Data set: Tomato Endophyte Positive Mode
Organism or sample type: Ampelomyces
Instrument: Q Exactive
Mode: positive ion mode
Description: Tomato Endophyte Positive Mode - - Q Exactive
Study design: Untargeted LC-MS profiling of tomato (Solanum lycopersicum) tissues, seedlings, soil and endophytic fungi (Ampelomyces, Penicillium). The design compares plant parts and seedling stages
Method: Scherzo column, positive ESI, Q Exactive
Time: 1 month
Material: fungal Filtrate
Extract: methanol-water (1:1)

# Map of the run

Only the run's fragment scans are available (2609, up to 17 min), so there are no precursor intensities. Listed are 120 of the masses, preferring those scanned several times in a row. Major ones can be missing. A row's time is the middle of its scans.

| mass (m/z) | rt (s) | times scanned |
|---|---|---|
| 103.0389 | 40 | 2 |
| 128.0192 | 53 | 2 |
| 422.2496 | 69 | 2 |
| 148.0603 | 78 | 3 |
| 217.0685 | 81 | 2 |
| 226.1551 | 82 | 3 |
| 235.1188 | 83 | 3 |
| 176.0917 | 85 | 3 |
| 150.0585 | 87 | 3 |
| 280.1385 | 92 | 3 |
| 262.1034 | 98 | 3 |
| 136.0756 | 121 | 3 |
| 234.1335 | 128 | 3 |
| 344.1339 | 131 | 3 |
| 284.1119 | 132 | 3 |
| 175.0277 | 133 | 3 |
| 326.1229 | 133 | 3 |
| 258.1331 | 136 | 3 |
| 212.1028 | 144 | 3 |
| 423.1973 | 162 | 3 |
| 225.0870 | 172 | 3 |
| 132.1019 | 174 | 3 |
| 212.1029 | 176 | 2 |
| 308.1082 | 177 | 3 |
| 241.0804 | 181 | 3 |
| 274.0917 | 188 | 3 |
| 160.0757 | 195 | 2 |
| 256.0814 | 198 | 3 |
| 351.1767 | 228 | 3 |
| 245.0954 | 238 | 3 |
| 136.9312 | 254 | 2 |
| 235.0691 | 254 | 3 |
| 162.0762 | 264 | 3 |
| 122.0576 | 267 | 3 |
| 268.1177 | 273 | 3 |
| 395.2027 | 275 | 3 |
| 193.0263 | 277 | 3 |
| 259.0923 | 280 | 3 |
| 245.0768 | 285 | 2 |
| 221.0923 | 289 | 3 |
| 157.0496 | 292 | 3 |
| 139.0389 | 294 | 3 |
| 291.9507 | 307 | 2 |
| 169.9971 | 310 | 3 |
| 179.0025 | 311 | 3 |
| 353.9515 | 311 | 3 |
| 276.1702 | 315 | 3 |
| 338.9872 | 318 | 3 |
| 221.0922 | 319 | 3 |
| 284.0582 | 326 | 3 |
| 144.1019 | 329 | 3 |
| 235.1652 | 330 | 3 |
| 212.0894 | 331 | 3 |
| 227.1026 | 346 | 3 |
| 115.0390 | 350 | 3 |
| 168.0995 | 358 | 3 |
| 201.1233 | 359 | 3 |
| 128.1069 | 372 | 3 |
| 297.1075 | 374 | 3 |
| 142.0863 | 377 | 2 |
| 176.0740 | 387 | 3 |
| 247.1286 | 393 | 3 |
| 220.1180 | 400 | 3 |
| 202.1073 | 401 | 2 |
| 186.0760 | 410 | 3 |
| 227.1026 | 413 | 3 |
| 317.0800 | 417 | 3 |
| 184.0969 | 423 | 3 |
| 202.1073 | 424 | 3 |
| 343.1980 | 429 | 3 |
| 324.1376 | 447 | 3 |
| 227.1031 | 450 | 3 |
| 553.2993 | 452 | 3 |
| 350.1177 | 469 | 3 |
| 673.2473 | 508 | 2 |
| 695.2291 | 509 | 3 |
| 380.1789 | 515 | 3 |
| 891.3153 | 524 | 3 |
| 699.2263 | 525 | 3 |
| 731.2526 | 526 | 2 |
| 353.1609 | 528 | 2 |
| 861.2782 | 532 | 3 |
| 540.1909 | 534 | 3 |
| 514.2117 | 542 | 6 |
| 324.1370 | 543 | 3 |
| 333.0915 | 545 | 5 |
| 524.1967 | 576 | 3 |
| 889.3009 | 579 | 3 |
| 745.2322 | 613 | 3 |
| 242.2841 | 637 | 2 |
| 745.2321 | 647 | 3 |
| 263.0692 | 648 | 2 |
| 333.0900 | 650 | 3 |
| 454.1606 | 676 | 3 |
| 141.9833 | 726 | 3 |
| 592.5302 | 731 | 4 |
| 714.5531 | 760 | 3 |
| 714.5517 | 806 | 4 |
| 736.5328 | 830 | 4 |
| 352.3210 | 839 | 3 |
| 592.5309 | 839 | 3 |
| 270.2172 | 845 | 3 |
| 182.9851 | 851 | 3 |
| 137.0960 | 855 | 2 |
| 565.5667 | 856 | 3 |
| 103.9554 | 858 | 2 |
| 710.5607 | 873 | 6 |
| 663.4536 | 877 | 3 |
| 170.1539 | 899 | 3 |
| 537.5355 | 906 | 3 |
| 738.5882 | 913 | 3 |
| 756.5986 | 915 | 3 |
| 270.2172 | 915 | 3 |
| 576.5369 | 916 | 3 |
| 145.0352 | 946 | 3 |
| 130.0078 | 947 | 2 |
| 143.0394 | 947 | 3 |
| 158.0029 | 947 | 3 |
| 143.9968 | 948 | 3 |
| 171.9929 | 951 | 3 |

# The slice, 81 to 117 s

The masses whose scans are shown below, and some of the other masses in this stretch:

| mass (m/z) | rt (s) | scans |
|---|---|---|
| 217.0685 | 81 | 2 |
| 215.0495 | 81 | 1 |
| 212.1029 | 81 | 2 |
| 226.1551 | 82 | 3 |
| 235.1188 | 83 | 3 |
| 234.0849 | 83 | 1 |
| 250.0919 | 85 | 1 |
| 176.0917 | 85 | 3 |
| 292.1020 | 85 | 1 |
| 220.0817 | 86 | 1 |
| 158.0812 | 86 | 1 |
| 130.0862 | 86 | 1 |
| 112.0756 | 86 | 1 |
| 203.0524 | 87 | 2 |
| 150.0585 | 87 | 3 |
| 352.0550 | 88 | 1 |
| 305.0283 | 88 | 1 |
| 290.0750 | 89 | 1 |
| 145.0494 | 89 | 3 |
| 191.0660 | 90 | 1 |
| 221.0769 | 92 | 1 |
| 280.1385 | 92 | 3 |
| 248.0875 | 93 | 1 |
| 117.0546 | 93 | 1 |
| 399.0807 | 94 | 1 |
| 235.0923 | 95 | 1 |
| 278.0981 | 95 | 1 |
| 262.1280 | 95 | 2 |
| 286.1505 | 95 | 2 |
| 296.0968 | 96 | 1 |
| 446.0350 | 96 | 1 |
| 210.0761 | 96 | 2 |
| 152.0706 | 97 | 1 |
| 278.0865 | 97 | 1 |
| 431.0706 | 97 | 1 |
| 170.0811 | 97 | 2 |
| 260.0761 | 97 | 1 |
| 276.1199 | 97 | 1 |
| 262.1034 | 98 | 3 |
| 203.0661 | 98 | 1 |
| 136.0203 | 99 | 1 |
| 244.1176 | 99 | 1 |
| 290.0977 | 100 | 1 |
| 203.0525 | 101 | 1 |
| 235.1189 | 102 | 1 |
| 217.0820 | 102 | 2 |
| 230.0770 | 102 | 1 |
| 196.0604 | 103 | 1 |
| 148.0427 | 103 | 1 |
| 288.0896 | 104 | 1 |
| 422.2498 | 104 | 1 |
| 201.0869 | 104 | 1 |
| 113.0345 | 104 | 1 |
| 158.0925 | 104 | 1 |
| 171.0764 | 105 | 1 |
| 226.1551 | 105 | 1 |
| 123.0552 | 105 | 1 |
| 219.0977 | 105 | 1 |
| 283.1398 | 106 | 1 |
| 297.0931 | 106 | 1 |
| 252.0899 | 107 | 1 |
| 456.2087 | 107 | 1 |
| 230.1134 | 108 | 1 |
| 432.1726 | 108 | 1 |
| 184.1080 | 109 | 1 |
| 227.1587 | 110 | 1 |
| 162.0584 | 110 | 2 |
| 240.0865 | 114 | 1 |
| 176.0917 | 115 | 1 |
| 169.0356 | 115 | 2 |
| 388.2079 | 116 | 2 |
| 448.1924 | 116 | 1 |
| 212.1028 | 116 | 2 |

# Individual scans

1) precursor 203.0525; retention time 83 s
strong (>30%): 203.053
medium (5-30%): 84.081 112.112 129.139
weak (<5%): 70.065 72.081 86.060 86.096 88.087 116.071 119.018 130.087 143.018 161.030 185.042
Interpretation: No confident formula. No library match.

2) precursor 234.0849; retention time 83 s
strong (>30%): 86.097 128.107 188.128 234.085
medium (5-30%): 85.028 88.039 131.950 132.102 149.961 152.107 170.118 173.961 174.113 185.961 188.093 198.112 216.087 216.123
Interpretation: Ion formula C9H13N3NaO3+; adduct and structure open. Another ion of the same compound would help confirm this. Some main peaks are unassigned, so the spectrum may be mixed.

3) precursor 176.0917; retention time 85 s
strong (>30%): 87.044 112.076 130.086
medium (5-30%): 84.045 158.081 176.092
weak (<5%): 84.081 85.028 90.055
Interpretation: Tentatively 2-(ethylamino)pentanedioic acid, CCNC(CCC(=O)O)C(=O)O (C7H13NO4, [M+H]+).
Possible structures for C7H13NO4 [M+H]+ (probability): 0.54 2-(ethylamino)pentanedioic acid, CCNC(CCC(=O)O)C(=O)O; 0.46 none of these
Annotated peaks: 176.092: C7H14NO4+ (precursor); 158.081: C7H12NO3+ (H2O lost); 130.086: C6H12NO2+ (CH2O2 lost); 112.076: C6H10NO+ (CH2O2 + H2O lost); 90.055: C3H8NO2+ (C4H6O2 lost); 87.044: C4H7O2+ (C3H7NO2 lost); 84.045: C4H6NO+ (C3H8O3 lost)

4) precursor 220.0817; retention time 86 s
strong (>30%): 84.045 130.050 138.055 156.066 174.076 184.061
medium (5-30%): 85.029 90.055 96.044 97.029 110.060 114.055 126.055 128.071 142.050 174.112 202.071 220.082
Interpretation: C8H14NO6+; most likely C8H13NO6 as [M+H]+. No structure assigned.
Annotated peaks: 220.082: C8H14NO6+ (precursor); 202.071: C8H12NO5+ (H2O lost); 184.061: C8H10NO4+ (2 H2O lost); 174.076: C7H12NO4+ (CH2O2 lost); 156.066: C7H10NO3+ (CH2O2 + H2O lost); 142.050: C6H8NO3+ (C2H6O3 lost); 138.055: C7H8NO2+; 130.050: C5H8NO3+ (C3H6O3 lost); 128.071: C6H10NO2+ (C2H4O4 lost); 126.055: C6H8NO2+ (C2H6O4 lost); 114.055: C5H8NO2+; 110.060: C6H8NO+; 97.029: C5H5O2+; 96.044: C5H6NO+; 90.055: C3H8NO2+; 85.029: C4H5O2+; 84.045: C4H6NO+

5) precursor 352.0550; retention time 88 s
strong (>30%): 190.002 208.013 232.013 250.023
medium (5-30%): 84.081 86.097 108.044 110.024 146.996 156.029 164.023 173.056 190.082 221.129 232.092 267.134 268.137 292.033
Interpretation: Neutral losses: C6H10O5 to 190.002. By mass alone: 173.056 C6H9N2O4+, 156.029 C6H6NO4+, 110.024 C5H4NO2+, 108.044 C6H6NO+, 86.097 C5H12N+, 84.081 C5H10N+. No confident formula. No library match.

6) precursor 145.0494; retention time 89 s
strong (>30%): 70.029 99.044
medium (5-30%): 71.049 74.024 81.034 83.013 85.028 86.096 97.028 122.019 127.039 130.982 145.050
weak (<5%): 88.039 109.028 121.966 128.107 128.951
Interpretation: Ion formula C6H9O4+; adduct and structure open.
Annotated peaks: 145.050: C6H9O4+ (precursor); 127.039: C6H7O3+ (H2O lost); 109.028: C6H5O2+ (2 H2O lost); 99.044: C5H7O2+ (CH2O2 lost); 97.028: C5H5O2+ (CH4O2 lost); 85.028: C4H5O2+ (C2H4O2 lost); 83.013: C4H3O2+ (C2H6O2 lost); 81.034: C5H5O+ (CH2O2 + H2O lost); 71.049: C4H7O+ (C2H2O3 lost)

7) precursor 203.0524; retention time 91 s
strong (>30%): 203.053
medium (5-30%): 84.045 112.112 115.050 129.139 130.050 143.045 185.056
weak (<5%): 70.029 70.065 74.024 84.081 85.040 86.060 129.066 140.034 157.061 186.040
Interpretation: By mass alone: 157.061 C6H9N2O3+, 143.045 C5H7N2O3+, 130.050 C5H8NO3+, 129.066 C5H9N2O2+, 85.040 C3H5N2O+, 84.045 C4H6NO+, 74.024 C2H4NO2+, 70.029 C3H4NO+. No confident formula. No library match.

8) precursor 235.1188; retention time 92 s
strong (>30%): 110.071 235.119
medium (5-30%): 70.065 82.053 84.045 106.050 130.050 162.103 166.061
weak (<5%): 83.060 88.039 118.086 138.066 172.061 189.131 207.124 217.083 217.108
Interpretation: [M+H]+ of C11H14N4O2, probably Cyclo(his-pro), O=C1C(Cc2cnc[nH]2)N=C(O)C2CCCN12.
Possible structures for C11H14N4O2 [M+H]+ (probability): 0.78 Cyclo(his-pro), O=C1C(Cc2cnc[nH]2)N=C(O)C2CCCN12; 0.22 none of these
Annotated peaks: 235.119: C11H15N4O2+ (precursor); 217.108: C11H13N4O+ (H2O lost); 207.124: C10H15N4O+ (CO lost); 166.061: C7H8N3O2+ (C4H7N lost); 162.103: C9H12N3+ (C2H3NO2 lost); 138.066: C6H8N3O+ (C5H7NO lost); 118.086: C5H12NO2+; 110.071: C5H8N3+ histidine immonium; 88.039: C3H6NO2+; 84.045: C4H6NO+; 83.060: C4H7N2+; 70.065: C4H8N+ pyrrolinium (proline/pyrrolidine immonium)

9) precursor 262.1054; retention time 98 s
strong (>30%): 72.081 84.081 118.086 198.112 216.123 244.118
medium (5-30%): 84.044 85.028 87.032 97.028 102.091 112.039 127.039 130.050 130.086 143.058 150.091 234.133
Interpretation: By mass alone: 150.091 C9H12NO+, 130.086 C6H12NO2+, 130.050 C5H8NO3+, 127.039 C6H7O3+, 118.086 C5H12NO2+, 112.039 C5H6NO2+, 102.091 C5H12NO+, 97.028 C5H5O2+, 85.028 C4H5O2+, 84.081 C5H10N+, 84.044 C4H6NO+, 72.081 C4H10N+. No confident formula. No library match.

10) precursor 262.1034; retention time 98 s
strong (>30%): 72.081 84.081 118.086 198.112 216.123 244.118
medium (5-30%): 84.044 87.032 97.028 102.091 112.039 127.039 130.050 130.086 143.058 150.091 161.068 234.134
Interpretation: C9H16N3O6+; most likely C9H15N3O6 as [M+H]+. No structure assigned.
Annotated peaks: 130.086: C6H12NO2+; 130.050: C5H8NO3+; 127.039: C6H7O3+; 118.086: C5H12NO2+; 112.039: C5H6NO2+; 102.091: C5H12NO+; 97.028: C5H5O2+; 84.081: C5H10N+; 84.044: C4H6NO+; 72.081: C4H10N+

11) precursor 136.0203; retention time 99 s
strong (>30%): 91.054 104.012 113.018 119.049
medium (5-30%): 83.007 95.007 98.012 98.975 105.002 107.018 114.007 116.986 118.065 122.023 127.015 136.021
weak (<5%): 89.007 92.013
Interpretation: No confident formula. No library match.

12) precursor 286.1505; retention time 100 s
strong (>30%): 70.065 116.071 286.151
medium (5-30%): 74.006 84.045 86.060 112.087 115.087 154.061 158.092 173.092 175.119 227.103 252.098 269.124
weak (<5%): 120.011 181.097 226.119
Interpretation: C11H20N5O4+; most likely C11H19N5O4 as [M+H]+. No structure assigned.
Possible structures for C11H19N5O4 [M+H]+ (probability): 0.16 NC(N)=NCCCC(NC(=O)C1CCC(=O)N1)C(=O)O; 0.84 none of these
Annotated peaks: 286.151: C11H20N5O4+ (precursor); 269.124: C11H17N4O4+ (NH3 lost); 227.103: C10H15N2O4+ (CH5N3 lost); 226.119: C10H16N3O3+ (CH4N2O lost); 181.097: C9H13N2O2+; 175.119: C6H15N4O2+; 173.092: C7H13N2O3+; 158.092: C6H12N3O2+; 154.061: C6H8N3O2+; 116.071: C5H10NO2+; 115.087: C5H11N2O+; 112.087: C5H10N3+; 86.060: C4H8NO+; 84.045: C4H6NO+; 70.065: C4H8N+

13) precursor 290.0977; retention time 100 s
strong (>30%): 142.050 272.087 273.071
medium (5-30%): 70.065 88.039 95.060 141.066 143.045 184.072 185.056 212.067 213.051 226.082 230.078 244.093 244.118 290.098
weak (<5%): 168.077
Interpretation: Ion formula C10H16N3O7+; adduct and structure open.
Annotated peaks: 290.098: C10H16N3O7+ (precursor); 273.071: C10H13N2O7+ (NH3 lost); 272.087: C10H14N3O6+ (H2O lost); 244.093: C9H14N3O5+ (CH2O2 lost); 230.078: C8H12N3O5+ (C2H4O2 lost); 226.082: C9H12N3O4+ (CH2O2 + H2O lost); 213.051: C8H9N2O5+ (C2H7NO2 lost); 212.067: C8H10N3O4+ (C2H6O3 lost); 185.056: C7H9N2O4+; 184.072: C7H10N3O3+; 168.077: C7H10N3O2+; 143.045: C5H7N2O3+; 142.050: C6H8NO3+; 141.066: C6H9N2O2+; 95.060: C5H7N2+; 88.039: C3H6NO2+; 70.065: C4H8N+

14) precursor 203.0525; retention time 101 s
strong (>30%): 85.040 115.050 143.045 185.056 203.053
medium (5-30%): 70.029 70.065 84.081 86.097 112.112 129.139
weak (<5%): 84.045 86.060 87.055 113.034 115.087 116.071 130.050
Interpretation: By mass alone: 143.045 C5H7N2O3+, 130.050 C5H8NO3+, 113.034 C4H5N2O2+, 85.040 C3H5N2O+, 84.045 C4H6NO+, 70.029 C3H4NO+. No confident formula. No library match.

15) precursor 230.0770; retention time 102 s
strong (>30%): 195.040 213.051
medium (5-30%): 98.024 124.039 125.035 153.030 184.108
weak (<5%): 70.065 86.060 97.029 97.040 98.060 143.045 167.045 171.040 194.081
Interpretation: Ion formula C8H12N3O5+; adduct and structure open.
Possible structures for C8H11N3O5 [M+H]+ (probability): 0.05 NC(=O)CC1NC(=O)C(CC(=O)O)NC1=O (in silico); 0.05 NC(=O)C=CC(=O)NC(CC(N)=O)C(=O)O (in silico); 0.90 none of these
Annotated peaks: 213.051: C8H9N2O5+ (NH3 lost); 195.040: C8H7N2O4+ (H2O + NH3 lost); 153.030: C6H5N2O3+ (C2H7NO2 lost); 125.035: C5H5N2O2+; 124.039: C6H6NO2+; 98.060: C5H8NO+; 98.024: C4H4NO2+

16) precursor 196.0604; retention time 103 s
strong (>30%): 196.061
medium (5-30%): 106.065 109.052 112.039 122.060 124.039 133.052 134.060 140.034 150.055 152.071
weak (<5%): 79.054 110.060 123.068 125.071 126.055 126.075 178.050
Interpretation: C9H10NO4+; most likely C9H9NO4 as [M+H]+. No structure assigned.
Annotated peaks: 196.061: C9H10NO4+ (precursor); 178.050: C9H8NO3+ (H2O lost); 152.071: C8H10NO2+ (CO2 lost); 150.055: C8H8NO2+ (CH2O2 lost); 140.034: C6H6NO3+ (C3H4O lost); 134.060: C8H8NO+ (CH2O3 lost); 133.052: C8H7NO+•; 126.055: C6H8NO2+ (C3H2O2 lost); 124.039: C6H6NO2+ (C3H4O2 lost); 123.068: C7H9NO+•; 122.060: C7H8NO+ (C2H2O3 lost); 112.039: C5H6NO2+ (C4H4O2 lost); 110.060: C6H8NO+ (C3H2O3 lost); 109.052: C6H7NO+•; 106.065: C7H8N+ (C2H2O4 lost); 79.054: C6H7+

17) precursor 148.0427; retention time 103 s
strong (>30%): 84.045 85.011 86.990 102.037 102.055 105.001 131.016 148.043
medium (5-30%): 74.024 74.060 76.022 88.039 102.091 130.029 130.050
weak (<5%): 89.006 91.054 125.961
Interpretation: Ion formula C5H10NO2S+; adduct and structure open. Class: Carboxylic acids and derivatives. This scan alone may not settle the call.
Annotated peaks: 148.043: C5H10NO2S+ (precursor); 131.016: C5H7O2S+ (NH3 lost); 105.001: C3H5O2S+ (C2H5N lost); 102.055: C4H8NO2+ (CH2S lost); 102.037: C4H8NS+ (CH2O2 lost); 89.006: C3H5OS+ (C2H5NO lost); 88.039: C3H6NO2+ (C2H4S lost); 86.990: C3H3OS+ (C2H7NO lost); 85.011: C4H5S+ (CH5NO2 lost); 84.045: C4H6NO+ (CH4OS lost); 76.022: C2H6NS+ (C3H4O2 lost); 74.060: C3H8NO+ (C2H2OS lost); 74.024: C2H4NO2+ (C3H6S lost)

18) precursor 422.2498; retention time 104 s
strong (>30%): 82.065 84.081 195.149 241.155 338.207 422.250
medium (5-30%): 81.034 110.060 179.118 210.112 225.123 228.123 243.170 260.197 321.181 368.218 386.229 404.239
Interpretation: C18H36N3O8+; most likely C18H35N3O8 as [M+H]+. No structure assigned. Class: Carboxylic acids and derivatives.
Annotated peaks: 422.250: C18H36N3O8+ (precursor); 404.239: C18H34N3O7+ (H2O lost); 386.229: C18H32N3O6+ (2 H2O lost); 368.218: C18H30N3O5+ (3 H2O lost); 338.207: C17H28N3O4+; 321.181: C17H25N2O4+; 260.197: C12H26N3O3+; 243.170: C12H23N2O3+; 241.155: C12H21N2O3+; 228.123: C11H18NO4+; 225.123: C11H17N2O3+; 210.112: C11H16NO3+; 195.149: C11H19N2O+; 179.118: C10H15N2O+; 110.060: C6H8NO+; 84.081: C5H10N+; 82.065: C5H8N+; 81.034: C5H5O+

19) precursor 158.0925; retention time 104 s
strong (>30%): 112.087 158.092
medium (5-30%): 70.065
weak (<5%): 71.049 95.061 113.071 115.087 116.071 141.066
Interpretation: C6H12N3O2+; most likely C6H11N3O2 as [M+H]+. No structure assigned. Class: Carboxylic acids and derivatives.
Possible structures for C6H11N3O2 [M+H]+ (probability): 0.30 2-amino-5-(cyanoamino)pentanoic acid, N#CNCCCC(N)C(=O)O; 0.23 NC1=NCCCC(C(=O)O)N1; 0.04 2-amino-2-(propyliminomethylimino)acetic acid, CCCN=CN=C(N)C(=O)O; 0.43 none of these
Annotated peaks: 158.092: C6H12N3O2+ (precursor); 141.066: C6H9N2O2+ (NH3 lost); 115.087: C5H11N2O+ (HNCO lost); 113.071: C5H9N2O+ (CH3NO lost); 112.087: C5H10N3+ (CH2O2 lost); 70.065: C4H8N+ (C2H4N2O2 lost)

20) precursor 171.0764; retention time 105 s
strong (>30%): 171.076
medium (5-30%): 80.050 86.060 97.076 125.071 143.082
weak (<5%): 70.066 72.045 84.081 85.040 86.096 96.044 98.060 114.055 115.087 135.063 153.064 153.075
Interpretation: Ion formula C7H11N2O3+; adduct and structure open.
Annotated peaks: 171.076: C7H11N2O3+ (precursor); 143.082: C6H11N2O2+ (CO lost); 125.071: C6H9N2O+ (CH2O2 lost); 115.087: C5H11N2O+ (C2O2 lost); 114.055: C5H8NO2+ (C2H3NO lost); 97.076: C5H9N2+ (C2H2O3 lost); 96.044: C5H6NO+ (C2H5NO2 lost); 86.060: C4H8NO+ (C3H3NO2 lost); 85.040: C3H5N2O+ (C4H6O2 lost); 80.050: C5H6N+ (C2H5NO3 lost); 72.045: C3H6NO+ (C4H5NO2 lost); 70.066: C4H8N+

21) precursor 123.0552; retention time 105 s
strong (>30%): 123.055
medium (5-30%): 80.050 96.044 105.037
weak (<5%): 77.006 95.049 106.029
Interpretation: C6H6N2O, seen as [M+H]+; assigned to Nicotinamide, NC(=O)c1cccnc1.
Possible structures for C6H6N2O [M+H]+ (probability): 0.96 Nicotinamide, NC(=O)c1cccnc1; 0.04 none of these
Annotated peaks: 123.055: C6H7N2O+ (precursor); 106.029: C6H4NO+ (NH3 lost); 96.044: C5H6NO+ (HCN lost); 80.050: C5H6N+ (HNCO lost)

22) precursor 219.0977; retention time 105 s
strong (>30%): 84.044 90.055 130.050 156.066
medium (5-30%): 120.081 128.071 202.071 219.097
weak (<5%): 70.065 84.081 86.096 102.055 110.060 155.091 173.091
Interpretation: C8H14N2O5, [M+H]+: Gamma-Glutamylalanine or an isomer (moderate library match). CC(NC(=O)CCC(N)C(=O)O)C(=O)O.
Annotated peaks: 219.097: C8H15N2O5+ (precursor); 202.071: C8H12NO5+ (NH3 lost); 156.066: C7H10NO3+ (CH5NO2 lost); 130.050: C5H8NO3+ (C3H7NO2 lost); 128.071: C6H10NO2+ (C2H5NO3 lost); 110.060: C6H8NO+; 102.055: C4H8NO2+; 90.055: C3H8NO2+; 84.044: C4H6NO+

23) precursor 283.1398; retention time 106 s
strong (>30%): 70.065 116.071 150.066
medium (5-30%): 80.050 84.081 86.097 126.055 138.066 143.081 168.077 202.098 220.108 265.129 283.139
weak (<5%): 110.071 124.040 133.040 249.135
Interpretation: C12H19N4O4+; most likely C12H18N4O4 as [M+H]+. No structure assigned.
Annotated peaks: 283.139: C12H19N4O4+ (precursor); 265.129: C12H17N4O3+ (H2O lost); 220.108: C11H14N3O2+ (CH5NO2 lost); 202.098: C11H12N3O+; 168.077: C7H10N3O2+; 150.066: C7H8N3O+; 143.081: C6H11N2O2+; 138.066: C6H8N3O+; 133.040: C7H5N2O+; 126.055: C6H8NO2+; 124.040: C6H6NO2+; 116.071: C5H10NO2+; 110.071: C5H8N3+; 86.097: C5H12N+; 84.081: C5H10N+; 80.050: C5H6N+; 70.065: C4H8N+

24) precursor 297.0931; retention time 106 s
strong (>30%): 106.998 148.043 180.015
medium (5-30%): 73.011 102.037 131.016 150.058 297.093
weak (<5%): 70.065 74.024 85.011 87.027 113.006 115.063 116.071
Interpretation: [M+H]+ of Penicillamine disulfide (C10H20N2O4S2); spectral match. C(C)(C)(SSC(C)(C)C(N)C(=O)O)C(N)C(=O)O Isomers are not excluded.
Annotated peaks: 297.093: C10H21N2O4S2+ (precursor); 180.015: C5H10NO2S2+; 150.058: C5H12NO2S+; 148.043: C5H10NO2S+; 131.016: C5H7O2S+; 116.071: C5H10NO2+; 113.006: C5H5OS+; 106.998: C3H7S2+; 102.037: C4H8NS+

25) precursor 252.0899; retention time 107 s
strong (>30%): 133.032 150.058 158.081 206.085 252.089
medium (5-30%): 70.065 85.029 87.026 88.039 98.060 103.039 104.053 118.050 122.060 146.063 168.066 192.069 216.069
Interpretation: C9H18NO5S+; most likely C9H17NO5S as [M+H]+. No structure assigned. Class: Carboxylic acids and derivatives.
Possible structures for C9H17NO5S [M+H]+ (probability): 0.12 CSCCC(NC(=O)CC(O)CO)C(=O)O (in silico); 0.03 CSCCC(NCC(O)CC(=O)O)C(=O)O (in silico); 0.85 none of these
Annotated peaks: 252.089: C9H18NO5S+ (precursor); 216.069: C9H14NO3S+ (2 H2O lost); 206.085: C8H16NO3S+ (CH2O2 lost); 192.069: C7H14NO3S+ (C2H4O2 lost); 168.066: C8H10NO3+; 158.081: C7H12NO3+ (C2H6O2S lost); 150.058: C5H12NO2S+; 146.063: C6H12NOS+; 133.032: C5H9O2S+; 122.060: C7H8NO+; 118.050: C4H8NO3+; 104.053: C4H10NS+; 103.039: C4H7O3+; 98.060: C5H8NO+; 88.039: C3H6NO2+; 87.026: C4H7S+; 85.029: C4H5O2+; 70.065: C4H8N+

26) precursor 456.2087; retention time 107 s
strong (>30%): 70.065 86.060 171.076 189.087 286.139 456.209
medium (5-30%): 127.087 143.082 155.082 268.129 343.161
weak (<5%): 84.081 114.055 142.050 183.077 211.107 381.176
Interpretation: C19H30N5O8+; most likely C19H29N5O8 as [M+H]+. No structure assigned.
Annotated peaks: 456.209: C19H30N5O8+ (precursor); 343.161: C14H23N4O6+; 286.139: C12H20N3O5+; 268.129: C12H18N3O4+; 211.107: C10H15N2O3+; 189.087: C7H13N2O4+; 171.076: C7H11N2O3+; 155.082: C7H11N2O2+; 143.082: C6H11N2O2+; 127.087: C6H11N2O+; 86.060: C4H8NO+; 70.065: C4H8N+

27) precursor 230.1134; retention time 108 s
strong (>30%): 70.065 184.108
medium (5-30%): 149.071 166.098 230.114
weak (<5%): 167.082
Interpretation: C9H16N3O4+; most likely C9H15N3O4 as [M+H]+. No structure assigned.
Annotated peaks: 230.114: C9H16N3O4+ (precursor); 184.108: C8H14N3O2+ (CH2O2 lost); 166.098: C8H12N3O+ (CH2O2 + H2O lost); 149.071: C8H9N2O+; 70.065: C4H8N+

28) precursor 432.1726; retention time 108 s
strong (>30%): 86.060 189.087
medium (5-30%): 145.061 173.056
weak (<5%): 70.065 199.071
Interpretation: C16H26N5O9+; most likely C16H25N5O9 as [M+H]+. No structure assigned.
Annotated peaks: 189.087: C7H13N2O4+; 173.056: C6H9N2O4+; 145.061: C5H9N2O3+; 86.060: C4H8NO+

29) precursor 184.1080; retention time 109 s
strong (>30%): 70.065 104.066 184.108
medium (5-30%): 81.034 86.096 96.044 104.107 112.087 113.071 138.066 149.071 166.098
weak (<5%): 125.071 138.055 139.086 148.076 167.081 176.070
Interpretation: Ion formula C8H14N3O2+; adduct and structure open.
Annotated peaks: 184.108: C8H14N3O2+ (precursor); 167.081: C8H11N2O2+ (NH3 lost); 166.098: C8H12N3O+ (H2O lost); 149.071: C8H9N2O+ (H2O + NH3 lost); 139.086: C7H11N2O+ (CH3NO lost); 138.066: C6H8N3O+ (C2H6O lost); 113.071: C5H9N2O+ (C3H5NO lost); 112.087: C5H10N3+ (C3H4O2 lost); 96.044: C5H6NO+ (C3H8N2O lost); 86.096: C5H12N+ (C3H2N2O2 lost); 81.034: C5H5O+; 70.065: C4H8N+

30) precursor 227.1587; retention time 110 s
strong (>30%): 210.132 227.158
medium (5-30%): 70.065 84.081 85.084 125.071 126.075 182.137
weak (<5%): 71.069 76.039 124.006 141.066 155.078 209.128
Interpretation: Ion formula C11H20N3O2+; adduct and structure open. What was isolated is the M+1 isotope of that ion.

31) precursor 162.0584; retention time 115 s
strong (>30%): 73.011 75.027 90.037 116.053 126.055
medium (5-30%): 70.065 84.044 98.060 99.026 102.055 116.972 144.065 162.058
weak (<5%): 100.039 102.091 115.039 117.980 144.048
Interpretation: Ion formula C6H12NO2S+; adduct and structure open.
Possible structures for C6H11NO2S [M+H]+ (probability): 0.07 2-methyl-1,3-thiazinane-4-carboxylic acid, CC1NC(C(=O)O)CCS1; 0.06 2-(ethenylamino)-4-sulfanylbutanoic acid, C=CNC(CCS)C(=O)O; 0.05 O=C1SCCC1NCCO (in silico); 0.82 none of these
Annotated peaks: 162.058: C6H12NO2S+ (precursor); 126.055: C6H8NO2+; 116.053: C5H10NS+ (CH2O2 lost); 102.091: C5H12NO+ (COS lost); 102.055: C4H8NO2+ (C2H4S lost); 100.039: C4H6NO2+ (C2H6S lost); 99.026: C5H7S+ (CH5NO2 lost); 98.060: C5H8NO+ (CH4OS lost); 90.037: C3H8NS+ (C3H4O2 lost); 84.044: C4H6NO+ (C2H6OS lost); 75.027: C3H7S+ (C3H5NO2 lost); 73.011: C3H5S+ (C3H7NO2 lost); 70.065: C4H8N+ (C2H4O2S lost)

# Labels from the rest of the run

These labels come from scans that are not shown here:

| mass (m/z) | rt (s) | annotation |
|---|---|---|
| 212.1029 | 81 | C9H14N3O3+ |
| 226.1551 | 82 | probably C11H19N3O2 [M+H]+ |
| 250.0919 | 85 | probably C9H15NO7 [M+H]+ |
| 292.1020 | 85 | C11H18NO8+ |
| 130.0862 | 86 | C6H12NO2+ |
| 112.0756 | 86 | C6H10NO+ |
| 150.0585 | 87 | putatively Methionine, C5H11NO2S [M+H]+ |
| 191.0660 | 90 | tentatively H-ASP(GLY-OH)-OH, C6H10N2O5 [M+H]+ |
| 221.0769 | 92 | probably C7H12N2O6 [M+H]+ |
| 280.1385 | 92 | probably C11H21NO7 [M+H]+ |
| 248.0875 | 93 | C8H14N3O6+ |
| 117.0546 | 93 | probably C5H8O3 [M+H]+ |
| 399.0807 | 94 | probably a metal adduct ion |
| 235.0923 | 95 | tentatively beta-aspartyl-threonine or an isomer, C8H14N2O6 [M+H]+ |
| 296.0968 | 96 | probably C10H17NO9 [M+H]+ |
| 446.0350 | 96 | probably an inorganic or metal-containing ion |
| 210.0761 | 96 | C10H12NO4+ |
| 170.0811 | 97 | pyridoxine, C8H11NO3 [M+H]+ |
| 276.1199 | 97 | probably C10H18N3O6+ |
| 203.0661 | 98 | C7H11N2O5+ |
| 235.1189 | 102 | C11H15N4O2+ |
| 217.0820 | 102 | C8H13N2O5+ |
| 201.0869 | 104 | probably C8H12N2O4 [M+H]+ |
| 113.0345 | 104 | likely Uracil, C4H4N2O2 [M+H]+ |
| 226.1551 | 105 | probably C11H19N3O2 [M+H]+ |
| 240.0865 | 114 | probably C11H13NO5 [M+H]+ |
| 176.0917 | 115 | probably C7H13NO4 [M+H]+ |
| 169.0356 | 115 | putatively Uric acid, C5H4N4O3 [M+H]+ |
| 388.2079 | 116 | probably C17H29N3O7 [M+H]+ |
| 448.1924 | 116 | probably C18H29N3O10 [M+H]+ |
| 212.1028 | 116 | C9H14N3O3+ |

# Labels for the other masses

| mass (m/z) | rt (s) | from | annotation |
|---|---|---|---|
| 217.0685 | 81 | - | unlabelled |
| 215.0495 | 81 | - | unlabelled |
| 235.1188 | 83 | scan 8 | likely Cyclo(his-pro), C11H14N4O2 [M+H]+ |
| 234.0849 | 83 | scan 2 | probably C9H13N3NaO3+ (the spectrum may be mixed) |
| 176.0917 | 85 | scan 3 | tentatively 2-(ethylamino)pentanedioic acid, C7H13NO4 [M+H]+ |
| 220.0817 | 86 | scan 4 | probably C8H13NO6 [M+H]+ |
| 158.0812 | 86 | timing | probably [M+H-H2O]+ of the molecule that gives 176.0917 (tentatively 2-(ethylamino)pentanedioic acid) |
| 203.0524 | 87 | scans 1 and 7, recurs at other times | unlabelled (perhaps background, or a peak's tail) |
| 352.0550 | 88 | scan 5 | unlabelled |
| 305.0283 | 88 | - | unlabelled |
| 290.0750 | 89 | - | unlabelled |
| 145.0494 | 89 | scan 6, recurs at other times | C6H9O4+ (perhaps background, or a peak's tail) |
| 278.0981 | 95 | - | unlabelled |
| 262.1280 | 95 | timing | probably [M+H-H2O]+ of the molecule that gives 280.1385 (C11H21NO7) |
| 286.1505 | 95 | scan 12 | probably C11H19N5O4 [M+H]+ |
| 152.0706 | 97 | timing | probably [M+H-H2O]+ of the molecule that gives 170.0811 (pyridoxine) |
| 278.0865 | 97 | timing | probably [M+H-H2O]+ of the molecule that gives 296.0968 (C10H17NO9) |
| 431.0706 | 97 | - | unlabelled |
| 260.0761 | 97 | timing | probably [M+H-2H2O]+ of the molecule that gives 296.0968 (C10H17NO9) |
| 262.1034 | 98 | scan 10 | probably C9H15N3O6 [M+H]+ |
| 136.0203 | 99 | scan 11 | unlabelled |
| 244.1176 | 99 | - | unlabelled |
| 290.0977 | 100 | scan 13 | C10H16N3O7+ |
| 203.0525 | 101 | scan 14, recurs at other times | unlabelled (perhaps background, or a peak's tail) |
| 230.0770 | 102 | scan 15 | C8H12N3O5+ |
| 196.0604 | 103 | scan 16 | probably C9H9NO4 [M+H]+ |
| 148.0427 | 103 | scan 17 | probably C5H10NO2S+ |
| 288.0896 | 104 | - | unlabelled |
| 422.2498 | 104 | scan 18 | probably C18H35N3O8 [M+H]+ |
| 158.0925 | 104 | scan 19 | probably C6H11N3O2 [M+H]+ |
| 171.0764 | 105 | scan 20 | C7H11N2O3+ |
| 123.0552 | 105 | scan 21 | Nicotinamide, C6H6N2O [M+H]+ |
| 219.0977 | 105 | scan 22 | tentatively Gamma-Glutamylalanine or an isomer, C8H14N2O5 [M+H]+ |
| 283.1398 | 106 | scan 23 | probably C12H18N4O4 [M+H]+ |
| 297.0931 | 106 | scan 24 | putatively Penicillamine disulfide, C10H20N2O4S2 [M+H]+ |
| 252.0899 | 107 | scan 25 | probably C9H17NO5S [M+H]+ |
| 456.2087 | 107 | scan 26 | probably C19H29N5O8 [M+H]+ |
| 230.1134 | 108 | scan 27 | probably C9H15N3O4 [M+H]+ |
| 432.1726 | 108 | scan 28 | probably C16H25N5O9 [M+H]+ |
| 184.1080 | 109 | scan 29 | C8H14N3O2+ |
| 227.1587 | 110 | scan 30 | perhaps an isotope peak of C11H20N3O2+ |
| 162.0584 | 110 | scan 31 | C6H12NO2S+ |

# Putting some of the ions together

- At 85 s, 2 masses probably come from one molecule, tentatively 2-(ethylamino)pentanedioic acid (C7H13NO4): 176.0917 [M+H]+ and 158.0812 [M+H-H2O]+.
- At 92 s, 2 masses probably come from one molecule, C11H21NO7: 280.1385 [M+H]+ and 262.1280 [M+H-H2O]+.
- At 96 s, 3 masses probably come from one molecule, C10H17NO9: 296.0968 [M+H]+, 278.0865 [M+H-H2O]+ and 260.0761 [M+H-2H2O]+.
- At 97 s, 2 masses probably come from one molecule, pyridoxine (C8H11NO3): 170.0811 [M+H]+ and 152.0706 [M+H-H2O]+.